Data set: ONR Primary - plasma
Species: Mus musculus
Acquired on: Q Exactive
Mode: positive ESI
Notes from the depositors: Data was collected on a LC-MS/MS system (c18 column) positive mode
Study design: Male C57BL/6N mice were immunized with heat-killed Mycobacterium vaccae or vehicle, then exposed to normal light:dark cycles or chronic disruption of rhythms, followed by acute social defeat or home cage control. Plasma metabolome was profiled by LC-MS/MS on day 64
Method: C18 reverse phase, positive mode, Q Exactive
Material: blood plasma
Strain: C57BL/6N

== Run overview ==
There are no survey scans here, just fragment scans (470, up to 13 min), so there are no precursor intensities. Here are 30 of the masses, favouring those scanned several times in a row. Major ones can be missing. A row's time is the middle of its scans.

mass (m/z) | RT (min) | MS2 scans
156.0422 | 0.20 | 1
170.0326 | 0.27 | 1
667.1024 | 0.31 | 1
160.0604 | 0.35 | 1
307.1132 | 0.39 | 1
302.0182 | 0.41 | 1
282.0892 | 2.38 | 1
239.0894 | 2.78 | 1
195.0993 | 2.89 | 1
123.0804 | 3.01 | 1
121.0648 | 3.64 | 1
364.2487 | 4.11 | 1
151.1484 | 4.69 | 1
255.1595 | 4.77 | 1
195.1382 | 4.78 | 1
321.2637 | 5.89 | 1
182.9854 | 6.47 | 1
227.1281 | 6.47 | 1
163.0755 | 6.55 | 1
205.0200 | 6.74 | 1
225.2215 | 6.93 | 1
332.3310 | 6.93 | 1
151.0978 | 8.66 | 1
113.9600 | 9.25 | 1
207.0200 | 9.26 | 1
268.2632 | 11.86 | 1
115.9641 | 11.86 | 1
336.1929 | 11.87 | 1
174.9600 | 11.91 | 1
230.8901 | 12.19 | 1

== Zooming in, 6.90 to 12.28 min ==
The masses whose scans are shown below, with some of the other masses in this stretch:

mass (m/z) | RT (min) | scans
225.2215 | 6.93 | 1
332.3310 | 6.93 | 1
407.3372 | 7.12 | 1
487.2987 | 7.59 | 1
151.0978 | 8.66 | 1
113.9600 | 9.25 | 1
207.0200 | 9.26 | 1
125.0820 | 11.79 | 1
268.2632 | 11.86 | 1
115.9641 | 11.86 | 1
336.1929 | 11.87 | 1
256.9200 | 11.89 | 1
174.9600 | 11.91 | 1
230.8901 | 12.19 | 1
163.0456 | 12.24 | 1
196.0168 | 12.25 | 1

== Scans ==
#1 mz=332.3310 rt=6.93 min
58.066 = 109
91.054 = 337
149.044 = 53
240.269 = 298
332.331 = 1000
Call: [M]+ of C23H42N: Benzyl-dimethyl-tetradecylammonium, CCCCCCCCCCCCCC[N+](C)(C)Cc1ccccc1, or an isomer much like it. Class: Benzene and substituted derivatives.
Fragment ions:
- m/z 58.066 C3H8N+
- m/z 91.054 C7H7+
- m/z 240.269 C16H34N+
- m/z 332.331 C23H42N+ (precursor)

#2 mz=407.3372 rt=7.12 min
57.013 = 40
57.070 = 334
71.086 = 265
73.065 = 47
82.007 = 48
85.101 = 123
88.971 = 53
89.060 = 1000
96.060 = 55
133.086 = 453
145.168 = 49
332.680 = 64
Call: Tentative: Laureth-5 (C22H46O6, [M+H]+), CCCCCCCCCCCCOCCOCCOCCOCCOCCO, or a close isomer. The spectrum does not place double bonds or branches. Compound class: Organooxygen compounds.
Fragment ions:
- m/z 57.070 C4H9+
- m/z 71.086 C5H11+
- m/z 73.065 C4H9O+
- m/z 85.101 C6H13+

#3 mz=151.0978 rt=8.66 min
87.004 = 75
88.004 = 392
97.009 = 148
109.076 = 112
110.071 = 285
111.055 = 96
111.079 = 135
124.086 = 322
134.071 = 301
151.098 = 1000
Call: Ion formula C7H11N4+; adduct and structure open.
Fragment ions:
- m/z 109.076 C6H9N2+
- m/z 110.071 C5H8N3+
- m/z 124.086 C6H10N3+
- m/z 134.071 C7H8N3+
- m/z 151.098 C7H11N4+ (precursor)

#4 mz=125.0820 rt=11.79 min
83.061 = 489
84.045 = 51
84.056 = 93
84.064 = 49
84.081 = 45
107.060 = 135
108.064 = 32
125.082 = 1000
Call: C5H9N4+; most likely C5H8N4 as [M+H]+. No structure assigned.
Fragment ions:
- m/z 83.061 C4H7N2+
- m/z 84.056 C3H6N3+
- m/z 125.082 C5H9N4+ (precursor)
Structure candidates for C5H8N4 [M+H]+, most likely first:
- 4,6-dimethyl-1,3,5-triazin-2-amine, Cc1nc(C)nc(N)n1, p=11%
- none of these, p=89%

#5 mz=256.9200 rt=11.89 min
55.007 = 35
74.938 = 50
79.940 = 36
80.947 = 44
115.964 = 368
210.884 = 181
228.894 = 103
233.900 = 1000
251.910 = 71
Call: Likely inorganic or metal-containing ion.

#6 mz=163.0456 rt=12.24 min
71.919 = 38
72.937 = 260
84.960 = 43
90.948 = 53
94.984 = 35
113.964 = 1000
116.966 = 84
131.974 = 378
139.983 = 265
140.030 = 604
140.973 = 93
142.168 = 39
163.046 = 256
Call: Likely inorganic or metal-containing ion.

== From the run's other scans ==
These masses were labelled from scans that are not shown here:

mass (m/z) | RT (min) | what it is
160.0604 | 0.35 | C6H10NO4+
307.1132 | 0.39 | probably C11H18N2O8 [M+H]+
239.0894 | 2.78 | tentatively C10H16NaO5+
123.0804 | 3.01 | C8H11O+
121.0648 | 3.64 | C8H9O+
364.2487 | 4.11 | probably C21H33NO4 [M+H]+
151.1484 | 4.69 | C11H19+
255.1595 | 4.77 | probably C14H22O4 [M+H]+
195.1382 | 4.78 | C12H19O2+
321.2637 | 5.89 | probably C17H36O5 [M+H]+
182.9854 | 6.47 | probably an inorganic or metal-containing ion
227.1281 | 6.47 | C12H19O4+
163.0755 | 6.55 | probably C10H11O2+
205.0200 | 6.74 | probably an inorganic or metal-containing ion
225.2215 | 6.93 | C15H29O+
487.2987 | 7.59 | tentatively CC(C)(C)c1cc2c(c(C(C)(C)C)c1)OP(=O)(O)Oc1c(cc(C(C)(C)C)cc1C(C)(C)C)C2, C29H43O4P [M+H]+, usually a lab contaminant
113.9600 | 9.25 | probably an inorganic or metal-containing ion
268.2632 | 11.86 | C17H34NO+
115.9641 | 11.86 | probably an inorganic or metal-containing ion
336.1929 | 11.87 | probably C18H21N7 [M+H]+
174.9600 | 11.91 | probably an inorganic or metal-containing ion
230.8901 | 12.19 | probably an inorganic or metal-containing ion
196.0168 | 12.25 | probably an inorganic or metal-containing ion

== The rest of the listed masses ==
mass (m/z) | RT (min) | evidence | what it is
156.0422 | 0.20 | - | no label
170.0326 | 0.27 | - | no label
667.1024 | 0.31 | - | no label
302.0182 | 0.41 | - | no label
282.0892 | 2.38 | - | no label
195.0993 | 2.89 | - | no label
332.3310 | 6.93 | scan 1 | Benzyl-dimethyl-tetradecylammonium or an isomer, C23H42N [M]+, usually a lab contaminant
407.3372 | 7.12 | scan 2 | tentatively Laureth-5 or an isomer, C22H46O6 [M+H]+, usually a lab contaminant
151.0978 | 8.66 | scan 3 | C7H11N4+
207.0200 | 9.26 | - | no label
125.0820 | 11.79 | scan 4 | probably C5H8N4 [M+H]+
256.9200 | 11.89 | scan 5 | probably an inorganic or metal-containing ion
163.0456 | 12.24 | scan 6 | probably an inorganic or metal-containing ion